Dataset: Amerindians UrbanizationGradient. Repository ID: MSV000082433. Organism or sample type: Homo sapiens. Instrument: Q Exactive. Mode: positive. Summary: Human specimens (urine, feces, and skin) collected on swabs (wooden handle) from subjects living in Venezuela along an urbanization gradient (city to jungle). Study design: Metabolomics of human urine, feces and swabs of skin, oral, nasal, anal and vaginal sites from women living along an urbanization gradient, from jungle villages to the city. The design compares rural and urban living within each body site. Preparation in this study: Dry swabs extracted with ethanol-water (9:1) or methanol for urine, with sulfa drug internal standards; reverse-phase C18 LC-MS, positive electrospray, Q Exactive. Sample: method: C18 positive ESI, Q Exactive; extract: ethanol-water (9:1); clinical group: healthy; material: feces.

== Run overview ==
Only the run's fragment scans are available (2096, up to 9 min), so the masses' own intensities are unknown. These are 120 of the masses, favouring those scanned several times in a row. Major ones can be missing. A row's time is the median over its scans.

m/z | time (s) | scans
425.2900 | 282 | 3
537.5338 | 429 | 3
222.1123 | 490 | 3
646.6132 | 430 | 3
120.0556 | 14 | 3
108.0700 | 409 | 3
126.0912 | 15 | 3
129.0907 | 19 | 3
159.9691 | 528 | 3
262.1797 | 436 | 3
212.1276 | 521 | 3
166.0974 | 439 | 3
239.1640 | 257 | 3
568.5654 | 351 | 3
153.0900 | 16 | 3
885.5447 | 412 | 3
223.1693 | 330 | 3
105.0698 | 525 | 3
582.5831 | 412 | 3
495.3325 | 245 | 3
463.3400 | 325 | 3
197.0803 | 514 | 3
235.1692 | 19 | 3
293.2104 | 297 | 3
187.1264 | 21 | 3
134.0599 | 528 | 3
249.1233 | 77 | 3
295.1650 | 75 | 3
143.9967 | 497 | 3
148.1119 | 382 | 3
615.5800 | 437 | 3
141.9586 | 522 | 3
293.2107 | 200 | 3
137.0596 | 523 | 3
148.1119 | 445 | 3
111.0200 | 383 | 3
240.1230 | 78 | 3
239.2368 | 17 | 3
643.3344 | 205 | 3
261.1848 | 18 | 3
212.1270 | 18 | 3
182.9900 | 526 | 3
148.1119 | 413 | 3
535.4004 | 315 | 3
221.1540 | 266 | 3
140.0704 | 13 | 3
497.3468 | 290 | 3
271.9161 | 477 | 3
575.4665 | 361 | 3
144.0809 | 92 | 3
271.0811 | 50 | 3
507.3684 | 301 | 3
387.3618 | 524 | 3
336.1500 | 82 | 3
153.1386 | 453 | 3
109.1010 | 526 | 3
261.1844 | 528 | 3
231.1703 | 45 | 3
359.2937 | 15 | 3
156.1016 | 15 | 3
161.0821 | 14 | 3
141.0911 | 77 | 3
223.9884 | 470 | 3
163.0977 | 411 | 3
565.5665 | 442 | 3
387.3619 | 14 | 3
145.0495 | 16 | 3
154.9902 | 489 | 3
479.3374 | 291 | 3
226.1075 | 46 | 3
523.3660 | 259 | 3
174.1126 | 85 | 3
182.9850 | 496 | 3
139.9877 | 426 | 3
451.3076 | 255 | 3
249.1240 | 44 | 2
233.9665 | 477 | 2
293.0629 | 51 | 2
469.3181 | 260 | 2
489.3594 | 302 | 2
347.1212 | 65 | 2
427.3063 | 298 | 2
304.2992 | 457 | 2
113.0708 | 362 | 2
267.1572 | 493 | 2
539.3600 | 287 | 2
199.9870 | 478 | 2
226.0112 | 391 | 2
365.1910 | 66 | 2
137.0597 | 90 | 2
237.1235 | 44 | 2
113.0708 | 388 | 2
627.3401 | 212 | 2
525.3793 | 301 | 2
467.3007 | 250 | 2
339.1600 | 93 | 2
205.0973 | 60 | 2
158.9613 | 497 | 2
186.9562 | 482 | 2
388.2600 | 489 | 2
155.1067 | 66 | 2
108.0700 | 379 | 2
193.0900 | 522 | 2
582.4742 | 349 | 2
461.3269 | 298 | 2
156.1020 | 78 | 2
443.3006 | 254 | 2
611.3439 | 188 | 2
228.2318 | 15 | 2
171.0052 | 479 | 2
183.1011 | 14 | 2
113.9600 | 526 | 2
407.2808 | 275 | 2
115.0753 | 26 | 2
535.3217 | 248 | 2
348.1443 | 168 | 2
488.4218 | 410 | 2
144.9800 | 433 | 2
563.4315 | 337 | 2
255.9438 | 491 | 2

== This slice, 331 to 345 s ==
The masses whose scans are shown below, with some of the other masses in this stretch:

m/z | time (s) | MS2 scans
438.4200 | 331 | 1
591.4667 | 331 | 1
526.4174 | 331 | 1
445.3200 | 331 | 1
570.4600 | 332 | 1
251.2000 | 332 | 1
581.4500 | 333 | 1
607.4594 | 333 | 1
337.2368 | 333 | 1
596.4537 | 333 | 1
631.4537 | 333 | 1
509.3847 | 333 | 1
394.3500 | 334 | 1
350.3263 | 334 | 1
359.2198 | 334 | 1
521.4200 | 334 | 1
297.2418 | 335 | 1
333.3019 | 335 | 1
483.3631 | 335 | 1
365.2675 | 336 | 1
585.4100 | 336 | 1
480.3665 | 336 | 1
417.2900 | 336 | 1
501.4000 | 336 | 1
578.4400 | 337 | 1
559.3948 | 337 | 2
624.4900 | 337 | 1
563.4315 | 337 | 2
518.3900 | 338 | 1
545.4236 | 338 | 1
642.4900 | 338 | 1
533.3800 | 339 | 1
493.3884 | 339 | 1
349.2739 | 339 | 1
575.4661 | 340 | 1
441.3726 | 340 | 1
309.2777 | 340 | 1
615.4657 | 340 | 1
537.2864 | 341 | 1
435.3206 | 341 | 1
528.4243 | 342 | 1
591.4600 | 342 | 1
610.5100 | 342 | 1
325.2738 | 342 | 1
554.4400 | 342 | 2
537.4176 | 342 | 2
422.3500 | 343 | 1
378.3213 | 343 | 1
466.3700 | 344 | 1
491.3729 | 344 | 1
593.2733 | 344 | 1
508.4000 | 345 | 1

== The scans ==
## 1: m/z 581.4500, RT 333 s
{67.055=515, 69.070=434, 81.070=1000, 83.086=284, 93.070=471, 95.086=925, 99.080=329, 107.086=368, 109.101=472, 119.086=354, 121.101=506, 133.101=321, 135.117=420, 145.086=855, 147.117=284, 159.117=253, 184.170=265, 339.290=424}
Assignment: Formula candidates: C33H61N2O6+ 0.10. Low-mass fragments fit 159.117 C12H15+, 147.117 C11H15+, 135.117 C10H15+, 133.101 C10H13+, 119.086 C9H11+, 109.101 C8H13+, 107.086 C8H11+, 95.086 C7H11+, 93.070 C7H9+, 83.086 C6H11+, 81.070 C6H9+, 69.070 C5H9+, 67.055 C5H7+.

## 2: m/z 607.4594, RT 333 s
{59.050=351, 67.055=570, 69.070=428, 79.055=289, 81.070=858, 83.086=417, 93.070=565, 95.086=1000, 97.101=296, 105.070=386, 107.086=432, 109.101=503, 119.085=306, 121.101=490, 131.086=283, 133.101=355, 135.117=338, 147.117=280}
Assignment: Formula candidates: C36H63O7+ 0.23. Low-mass fragments fit 147.117 C11H15+, 135.117 C10H15+, 133.101 C10H13+, 131.086 C10H11+, 119.085 C9H11+, 109.101 C8H13+, 107.086 C8H11+, 105.070 C8H9+, 97.101 C7H13+, 95.086 C7H11+, 93.070 C7H9+, 83.086 C6H11+, 81.070 C6H9+, 79.055 C6H7+, 69.070 C5H9+, 67.055 C5H7+, 59.050 C3H7O+.

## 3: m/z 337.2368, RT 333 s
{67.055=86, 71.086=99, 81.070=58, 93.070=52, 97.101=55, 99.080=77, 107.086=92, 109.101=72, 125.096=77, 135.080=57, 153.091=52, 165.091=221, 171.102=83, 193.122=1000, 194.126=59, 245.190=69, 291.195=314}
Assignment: Tentatively the lipid FA 18:4;O2 ethyl ester (C20H32O4, [M+H]+). Confidence 0.57.
Annotated peaks:
  67.055 = C5H7+
  71.086 = C5H11+
  81.070 = C6H9+
  93.070 = C7H9+
  97.101 = C7H13+
  99.080 = C6H11O+
  107.086 = C8H11+
  109.101 = C8H13+
  125.096 = C8H13O+
  135.080 = C9H11O+
  153.091 = C9H13O2+
  165.091 = C10H13O2+
  171.102 = C9H15O3+
  193.122 = C12H17O2+
  245.190 = C17H25O+ loss of C3H8O3
  291.195 = C18H27O3+ loss of C2H6O

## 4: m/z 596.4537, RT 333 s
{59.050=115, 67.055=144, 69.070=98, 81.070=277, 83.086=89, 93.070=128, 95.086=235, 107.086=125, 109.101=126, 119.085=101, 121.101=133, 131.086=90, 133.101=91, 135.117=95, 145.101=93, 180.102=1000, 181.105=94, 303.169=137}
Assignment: Tentative composition C34H62NO7+. Confidence 0.53.
Annotated peaks:
  59.050 = C3H7O+
  67.055 = C5H7+
  69.070 = C5H9+
  81.070 = C6H9+
  83.086 = C6H11+
  93.070 = C7H9+
  95.086 = C7H11+
  107.086 = C8H11+
  109.101 = C8H13+
  119.085 = C9H11+
  131.086 = C10H11+
  133.101 = C10H13+
  135.117 = C10H15+
  145.101 = C11H13+
  180.102 = C10H14NO2+

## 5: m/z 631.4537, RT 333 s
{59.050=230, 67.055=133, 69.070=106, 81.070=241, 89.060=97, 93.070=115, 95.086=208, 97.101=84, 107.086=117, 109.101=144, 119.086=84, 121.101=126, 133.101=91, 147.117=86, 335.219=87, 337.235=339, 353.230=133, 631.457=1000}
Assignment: Formula candidates: C36H64NaO7+ 0.12. Low-mass fragments fit 147.117 C11H15+, 133.101 C10H13+, 119.086 C9H11+, 109.101 C8H13+, 107.086 C8H11+, 97.101 C7H13+, 95.086 C7H11+, 93.070 C7H9+, 89.060 C4H9O2+, 81.070 C6H9+, 69.070 C5H9+, 67.055 C5H7+, 59.050 C3H7O+.

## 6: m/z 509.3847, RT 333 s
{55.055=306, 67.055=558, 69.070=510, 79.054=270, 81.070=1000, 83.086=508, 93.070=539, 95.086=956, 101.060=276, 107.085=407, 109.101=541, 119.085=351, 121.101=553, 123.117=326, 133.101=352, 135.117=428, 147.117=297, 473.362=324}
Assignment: Ion C30H53O6+, likely [M+H]+ of C30H52O6; structure open. Confidence 0.95.
Annotated peaks:
  55.055 = C4H7+
  67.055 = C5H7+
  69.070 = C5H9+
  79.054 = C6H7+
  81.070 = C6H9+
  83.086 = C6H11+
  93.070 = C7H9+
  95.086 = C7H11+
  101.060 = C5H9O2+
  107.085 = C8H11+
  109.101 = C8H13+
  119.085 = C9H11+
  123.117 = C9H15+
  133.101 = C10H13+
  135.117 = C10H15+
  147.117 = C11H15+
  473.362 = C30H49O4+ loss of 2 H2O

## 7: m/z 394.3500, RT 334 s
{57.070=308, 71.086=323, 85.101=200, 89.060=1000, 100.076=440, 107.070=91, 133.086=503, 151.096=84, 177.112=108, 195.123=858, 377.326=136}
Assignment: Ion formula C21H48NO5+; adduct and structure open. This scan alone may not settle the call. Confidence 0.94.
Annotated peaks:
  57.070 = C4H9+
  71.086 = C5H11+
  85.101 = C6H13+
  107.070 = C4H11O3+
  151.096 = C6H15O4+
  195.123 = C8H19O5+
  377.326 = C21H45O5+ loss of NH3

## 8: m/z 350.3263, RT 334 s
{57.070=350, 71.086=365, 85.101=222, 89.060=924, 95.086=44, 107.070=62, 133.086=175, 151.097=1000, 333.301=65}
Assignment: [M+NH4]+ of C19H40O4; a weak lead is 2-[2-(2-tridecoxyethoxy)ethoxy]ethanol, CCCCCCCCCCCCCOCCOCCOCCO or something close to it. Confidence 0.58.
Annotated peaks:
  57.070 = C4H9+
  71.086 = C5H11+
  85.101 = C6H13+
  95.086 = C7H11+
  107.070 = C4H11O3+
  151.097 = C6H15O4+
  333.301 = C19H41O4+ loss of NH3

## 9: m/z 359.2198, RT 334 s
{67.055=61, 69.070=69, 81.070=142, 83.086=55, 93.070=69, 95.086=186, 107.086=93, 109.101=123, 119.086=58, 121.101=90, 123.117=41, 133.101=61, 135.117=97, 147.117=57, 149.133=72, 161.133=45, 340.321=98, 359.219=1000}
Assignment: Appears at about the same time as scan 3, and the two masses fit one molecule, C20H32O4, as [M+H]+ there and [M+Na]+ here. So this ion is probably C20H32NaO4+.
Annotated peaks:
  67.055 = C5H7+
  69.070 = C5H9+
  81.070 = C6H9+
  83.086 = C6H11+
  93.070 = C7H9+
  95.086 = C7H11+
  107.086 = C8H11+
  109.101 = C8H13+
  119.086 = C9H11+
  123.117 = C9H15+
  133.101 = C10H13+
  135.117 = C10H15+
  147.117 = C11H15+
  149.133 = C11H17+
  161.133 = C12H17+
  359.219 = C20H32NaO4+ precursor

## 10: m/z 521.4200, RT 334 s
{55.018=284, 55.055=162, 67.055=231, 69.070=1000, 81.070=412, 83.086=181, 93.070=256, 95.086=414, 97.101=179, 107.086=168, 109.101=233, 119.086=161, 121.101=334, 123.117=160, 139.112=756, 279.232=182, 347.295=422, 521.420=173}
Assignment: Ion C32H57O5+, likely [M+H]+ of C32H56O5; structure open. Confidence 0.71.
Annotated peaks:
  55.018 = C3H3O+
  55.055 = C4H7+
  67.055 = C5H7+
  69.070 = C5H9+
  81.070 = C6H9+
  83.086 = C6H11+
  93.070 = C7H9+
  95.086 = C7H11+
  97.101 = C7H13+
  107.086 = C8H11+
  109.101 = C8H13+
  119.086 = C9H11+
  123.117 = C9H15+
  139.112 = C9H15O+
  279.232 = C18H31O2+
  347.295 = C23H39O2+
  521.420 = C32H57O5+ precursor

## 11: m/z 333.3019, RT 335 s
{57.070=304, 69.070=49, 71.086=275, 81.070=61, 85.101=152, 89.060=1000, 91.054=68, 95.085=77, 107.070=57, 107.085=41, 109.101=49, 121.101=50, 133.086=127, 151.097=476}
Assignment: Appears at about the same time as scan 8, and together they fit one molecule, C19H40O4, as [M+NH4]+ there and [M+H]+ here. [M+H]+ of C19H40O4; a weak lead is 2-[2-(2-tridecoxyethoxy)ethoxy]ethanol, CCCCCCCCCCCCCOCCOCCOCCO or something close to it. Confidence 0.62. Class: Organooxygen compounds.
Annotated peaks:
  57.070 = C4H9+
  69.070 = C5H9+
  71.086 = C5H11+
  81.070 = C6H9+
  85.101 = C6H13+
  91.054 = C7H7+
  95.085 = C7H11+
  107.070 = C4H11O3+
  107.085 = C8H11+
  109.101 = C8H13+
  151.097 = C6H15O4+

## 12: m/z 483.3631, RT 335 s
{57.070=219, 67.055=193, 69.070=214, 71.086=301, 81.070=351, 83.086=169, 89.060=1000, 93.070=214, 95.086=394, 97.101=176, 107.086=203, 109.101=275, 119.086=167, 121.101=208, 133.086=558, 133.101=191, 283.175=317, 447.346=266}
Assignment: Low-mass fragments fit 133.101 C10H13+, 119.086 C9H11+, 109.101 C8H13+, 107.086 C8H11+, 97.101 C7H13+, 95.086 C7H11+, 93.070 C7H9+, 89.060 C4H9O2+, 83.086 C6H11+, 81.070 C6H9+, 71.086 C5H11+, 69.070 C5H9+, 67.055 C5H7+, 57.070 C4H9+.

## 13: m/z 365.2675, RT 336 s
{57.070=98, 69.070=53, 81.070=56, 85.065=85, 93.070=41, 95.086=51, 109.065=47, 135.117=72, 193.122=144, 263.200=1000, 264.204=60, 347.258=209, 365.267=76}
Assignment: Ion formula C22H37O4+; adduct and structure open. Confidence 0.99.
Annotated peaks:
  57.070 = C4H9+
  69.070 = C5H9+
  81.070 = C6H9+
  85.065 = C5H9O+
  93.070 = C7H9+
  95.086 = C7H11+
  109.065 = C7H9O+
  135.117 = C10H15+
  193.122 = C12H17O2+
  263.200 = C17H27O2+
  347.258 = C22H35O3+ loss of H2O
  365.267 = C22H37O4+ precursor

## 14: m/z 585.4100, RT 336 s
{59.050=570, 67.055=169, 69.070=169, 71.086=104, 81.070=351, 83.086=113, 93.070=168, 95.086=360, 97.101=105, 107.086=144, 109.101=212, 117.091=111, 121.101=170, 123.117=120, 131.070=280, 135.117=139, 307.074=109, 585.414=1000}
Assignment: Tentative composition C34H58NaO6+. This ion alone may not settle the call. Confidence 0.84.
Annotated peaks:
  59.050 = C3H7O+
  67.055 = C5H7+
  69.070 = C5H9+
  71.086 = C5H11+
  81.070 = C6H9+
  83.086 = C6H11+
  93.070 = C7H9+
  95.086 = C7H11+
  97.101 = C7H13+
  107.086 = C8H11+
  109.101 = C8H13+
  117.091 = C6H13O2+
  123.117 = C9H15+
  131.070 = C6H11O3+
  135.117 = C10H15+
  585.414 = C34H58NaO6+ precursor

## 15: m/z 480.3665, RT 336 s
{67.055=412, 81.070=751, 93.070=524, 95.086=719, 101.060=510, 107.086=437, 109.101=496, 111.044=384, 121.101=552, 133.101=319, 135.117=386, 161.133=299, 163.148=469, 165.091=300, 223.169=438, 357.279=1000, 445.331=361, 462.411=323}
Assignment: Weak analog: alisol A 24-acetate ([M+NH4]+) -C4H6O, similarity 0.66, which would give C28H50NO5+. Formula candidates: C28H50NO5+ 0.84. If C28H50NO5+: fragments: 445.331 C28H45O4+, 223.169 C14H23O2+, 165.091 C10H13O2+, 163.148 C12H19+, 161.133 C12H17+, 135.117 C10H15+, 133.101 C10H13+, 111.044 C6H7O2+, 109.101 C8H13+, 107.086 C8H11+, 101.060 C5H9O2+, 95.086 C7H11+, 93.070 C7H9+, 81.070 C6H9+, 67.055 C5H7+. Losses from the precursor: H2O + NH3 to 445.331.

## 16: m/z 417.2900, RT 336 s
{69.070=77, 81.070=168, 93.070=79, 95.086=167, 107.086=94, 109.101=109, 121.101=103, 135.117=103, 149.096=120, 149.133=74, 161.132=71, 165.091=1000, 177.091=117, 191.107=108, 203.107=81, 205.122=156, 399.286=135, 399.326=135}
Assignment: Low-mass fragments fit 161.132 C12H17+, 149.133 C11H17+, 135.117 C10H15+, 109.101 C8H13+, 107.086 C8H11+, 95.086 C7H11+, 93.070 C7H9+, 81.070 C6H9+, 69.070 C5H9+.

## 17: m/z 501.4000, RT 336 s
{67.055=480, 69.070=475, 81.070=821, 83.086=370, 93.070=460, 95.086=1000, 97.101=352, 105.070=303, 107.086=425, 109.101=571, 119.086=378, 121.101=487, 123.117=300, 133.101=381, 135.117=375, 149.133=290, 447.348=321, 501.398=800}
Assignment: Formula candidates: C26H53N4O5+ 0.08. Low-mass fragments fit 149.133 C11H17+, 135.117 C10H15+, 133.101 C10H13+, 123.117 C9H15+, 119.086 C9H11+, 109.101 C8H13+, 107.086 C8H11+, 105.070 C8H9+, 97.101 C7H13+, 95.086 C7H11+, 93.070 C7H9+, 83.086 C6H11+, 81.070 C6H9+, 69.070 C5H9+, 67.055 C5H7+.

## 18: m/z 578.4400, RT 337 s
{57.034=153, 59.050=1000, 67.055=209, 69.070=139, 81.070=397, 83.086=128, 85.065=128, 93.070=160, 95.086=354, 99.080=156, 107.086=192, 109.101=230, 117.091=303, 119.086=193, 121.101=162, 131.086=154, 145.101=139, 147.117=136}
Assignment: Tentative composition C34H60NO6+. Confidence 0.59.
Annotated peaks:
  57.034 = C3H5O+
  59.050 = C3H7O+
  67.055 = C5H7+
  69.070 = C5H9+
  81.070 = C6H9+
  83.086 = C6H11+
  85.065 = C5H9O+
  93.070 = C7H9+
  95.086 = C7H11+
  99.080 = C6H11O+
  107.086 = C8H11+
  109.101 = C8H13+
  117.091 = C6H13O2+
  119.086 = C9H11+
  131.086 = C10H11+
  145.101 = C11H13+
  147.117 = C11H15+

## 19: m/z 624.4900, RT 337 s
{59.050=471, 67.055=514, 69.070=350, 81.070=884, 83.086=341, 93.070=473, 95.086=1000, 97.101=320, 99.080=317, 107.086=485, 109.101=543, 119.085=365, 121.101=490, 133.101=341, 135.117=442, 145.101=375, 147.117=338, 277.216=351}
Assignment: Low-mass fragments fit 147.117 C11H15+, 145.101 C11H13+, 135.117 C10H15+, 133.101 C10H13+, 119.085 C9H11+, 109.101 C8H13+, 107.086 C8H11+, 97.101 C7H13+, 95.086 C7H11+, 93.070 C7H9+, 83.086 C6H11+, 81.070 C6H9+, 69.070 C5H9+, 67.055 C5H7+, 59.050 C3H7O+.

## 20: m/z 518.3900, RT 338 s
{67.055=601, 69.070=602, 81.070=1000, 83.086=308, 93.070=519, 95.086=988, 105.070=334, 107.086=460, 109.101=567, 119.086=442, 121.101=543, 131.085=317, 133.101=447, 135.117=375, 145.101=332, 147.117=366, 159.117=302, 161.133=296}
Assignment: Low-mass fragments fit 161.133 C12H17+, 159.117 C12H15+, 147.117 C11H15+, 145.101 C11H13+, 135.117 C10H15+, 133.101 C10H13+, 131.085 C10H11+, 119.086 C9H11+, 109.101 C8H13+, 107.086 C8H11+, 105.070 C8H9+, 95.086 C7H11+, 93.070 C7H9+, 83.086 C6H11+, 81.070 C6H9+, 69.070 C5H9+, 67.055 C5H7+.

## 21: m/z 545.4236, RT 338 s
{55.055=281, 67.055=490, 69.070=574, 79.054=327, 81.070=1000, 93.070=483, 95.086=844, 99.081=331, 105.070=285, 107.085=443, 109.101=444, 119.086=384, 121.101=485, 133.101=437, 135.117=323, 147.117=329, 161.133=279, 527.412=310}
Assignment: Tentative composition C34H57O5+. This scan alone may not settle the call. Confidence 0.73.
Annotated peaks:
  55.055 = C4H7+
  67.055 = C5H7+
  69.070 = C5H9+
  79.054 = C6H7+
  81.070 = C6H9+
  93.070 = C7H9+
  95.086 = C7H11+
  99.081 = C6H11O+
  105.070 = C8H9+
  107.085 = C8H11+
  109.101 = C8H13+
  119.086 = C9H11+
  133.101 = C10H13+
  135.117 = C10H15+
  147.117 = C11H15+
  161.133 = C12H17+
  527.412 = C34H55O4+ loss of H2O

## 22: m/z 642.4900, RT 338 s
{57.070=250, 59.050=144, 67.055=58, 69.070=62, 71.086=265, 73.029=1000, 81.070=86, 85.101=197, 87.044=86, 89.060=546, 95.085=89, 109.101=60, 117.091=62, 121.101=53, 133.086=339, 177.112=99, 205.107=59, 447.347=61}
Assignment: Formula candidates: C36H68NO8+ 0.24. Low-mass fragments fit 109.101 C8H13+, 95.085 C7H11+, 89.060 C4H9O2+, 87.044 C4H7O2+, 85.101 C6H13+, 81.070 C6H9+, 73.029 C3H5O2+, 71.086 C5H11+, 69.070 C5H9+, 67.055 C5H7+, 59.050 C3H7O+, 57.070 C4H9+.

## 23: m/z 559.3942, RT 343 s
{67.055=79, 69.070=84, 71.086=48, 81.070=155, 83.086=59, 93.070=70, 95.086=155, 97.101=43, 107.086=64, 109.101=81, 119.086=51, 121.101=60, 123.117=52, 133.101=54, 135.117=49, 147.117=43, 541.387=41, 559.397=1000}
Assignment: Tentative composition C32H56NaO6+. This scan alone may not settle the call. Confidence 0.65.
Annotated peaks:
  67.055 = C5H7+
  69.070 = C5H9+
  71.086 = C5H11+
  81.070 = C6H9+
  83.086 = C6H11+
  93.070 = C7H9+
  95.086 = C7H11+
  97.101 = C7H13+
  107.086 = C8H11+
  109.101 = C8H13+
  119.086 = C9H11+
  123.117 = C9H15+
  133.101 = C10H13+
  135.117 = C10H15+
  147.117 = C11H15+
  541.387 = C32H54NaO5+ loss of H2O
  559.397 = C32H56NaO6+ precursor

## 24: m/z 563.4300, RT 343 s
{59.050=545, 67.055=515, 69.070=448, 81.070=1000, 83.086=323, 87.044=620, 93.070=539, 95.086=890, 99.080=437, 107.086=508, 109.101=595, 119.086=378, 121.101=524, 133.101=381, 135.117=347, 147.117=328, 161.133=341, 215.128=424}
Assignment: Ion formula C34H59O6+; adduct and structure open. Confidence 0.92.
Annotated peaks:
  59.050 = C3H7O+
  67.055 = C5H7+
  69.070 = C5H9+
  81.070 = C6H9+
  83.086 = C6H11+
  87.044 = C4H7O2+
  93.070 = C7H9+
  95.086 = C7H11+
  99.080 = C6H11O+
  107.086 = C8H11+
  109.101 = C8H13+
  119.086 = C9H11+
  133.101 = C10H13+
  135.117 = C10H15+
  147.117 = C11H15+
  161.133 = C12H17+
  215.128 = C11H19O4+

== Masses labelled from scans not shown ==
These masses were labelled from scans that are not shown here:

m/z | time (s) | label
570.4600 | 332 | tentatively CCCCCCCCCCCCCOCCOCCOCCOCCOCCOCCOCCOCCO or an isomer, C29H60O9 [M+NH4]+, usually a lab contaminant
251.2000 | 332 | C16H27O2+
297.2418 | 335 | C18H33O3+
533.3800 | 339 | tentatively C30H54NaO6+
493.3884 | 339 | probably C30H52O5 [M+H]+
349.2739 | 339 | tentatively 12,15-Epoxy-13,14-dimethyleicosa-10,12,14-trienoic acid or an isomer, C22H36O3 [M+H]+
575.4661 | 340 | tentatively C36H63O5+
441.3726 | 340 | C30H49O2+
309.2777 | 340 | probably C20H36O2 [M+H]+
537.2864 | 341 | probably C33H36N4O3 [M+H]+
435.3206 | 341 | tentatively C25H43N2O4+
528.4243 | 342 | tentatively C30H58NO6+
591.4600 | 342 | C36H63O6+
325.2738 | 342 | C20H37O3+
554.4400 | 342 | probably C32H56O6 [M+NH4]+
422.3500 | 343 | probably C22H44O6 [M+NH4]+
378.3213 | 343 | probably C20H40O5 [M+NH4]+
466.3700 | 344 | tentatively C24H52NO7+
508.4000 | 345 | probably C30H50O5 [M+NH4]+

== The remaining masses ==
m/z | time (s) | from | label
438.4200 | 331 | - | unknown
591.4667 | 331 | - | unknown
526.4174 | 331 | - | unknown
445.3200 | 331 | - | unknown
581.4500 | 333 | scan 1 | unknown
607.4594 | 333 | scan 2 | unknown
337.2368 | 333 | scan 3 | tentatively FA 18:4;O2 ethyl ester, C20H32O4 [M+H]+
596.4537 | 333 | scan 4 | tentatively C34H62NO7+
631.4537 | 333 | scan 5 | unknown
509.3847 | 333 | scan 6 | probably C30H52O6 [M+H]+
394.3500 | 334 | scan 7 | probably C21H48NO5+
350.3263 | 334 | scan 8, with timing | probably [M+NH4]+ of the molecule that gives 333.3019 (tentatively 2-[2-(2-tridecoxyethoxy)ethoxy]ethanol or an isomer), usually a lab contaminant
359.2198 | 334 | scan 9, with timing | probably [M+Na]+ of the molecule that gives 337.2368 (tentatively FA 18:4;O2 ethyl ester)
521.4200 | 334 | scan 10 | probably C32H56O5 [M+H]+
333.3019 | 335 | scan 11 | tentatively 2-[2-(2-tridecoxyethoxy)ethoxy]ethanol or an isomer, C19H40O4 [M+H]+, usually a lab contaminant
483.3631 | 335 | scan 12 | unknown
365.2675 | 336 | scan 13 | C22H37O4+
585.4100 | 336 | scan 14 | tentatively C34H58NaO6+
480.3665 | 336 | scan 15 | unknown
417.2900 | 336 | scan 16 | unknown
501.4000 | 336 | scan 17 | unknown
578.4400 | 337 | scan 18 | tentatively C34H60NO6+
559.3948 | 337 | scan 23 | tentatively C32H56NaO6+
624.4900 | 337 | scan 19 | unknown
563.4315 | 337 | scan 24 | C34H59O6+
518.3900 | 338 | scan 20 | unknown
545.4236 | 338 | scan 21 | tentatively C34H57O5+
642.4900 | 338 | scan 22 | unknown
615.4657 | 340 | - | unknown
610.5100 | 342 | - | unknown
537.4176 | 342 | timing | probably [M+H]+ of the molecule that gives 554.4400 (C32H56O6)
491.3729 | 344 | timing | probably [M+H]+ of the molecule that gives 508.4000 (C30H50O5)
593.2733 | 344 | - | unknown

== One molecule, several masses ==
- At 333 s, 2 masses probably come from one molecule, tentatively FA 18:4;O2 ethyl ester (C20H32O4): 337.2368 [M+H]+ and 359.2198 [M+Na]+.
- At 335 s, 2 masses probably come from one molecule, tentatively 2-[2-(2-tridecoxyethoxy)ethoxy]ethanol or an isomer (C19H40O4), usually a lab contaminant: 333.3019 [M+H]+ and 350.3263 [M+NH4]+.
- At 342 s, 2 masses probably come from one molecule, C32H56O6: 554.4400 [M+NH4]+ and 537.4176 [M+H]+.
- At 345 s, 2 masses probably come from one molecule, C30H50O5: 508.4000 [M+NH4]+ and 491.3729 [M+H]+.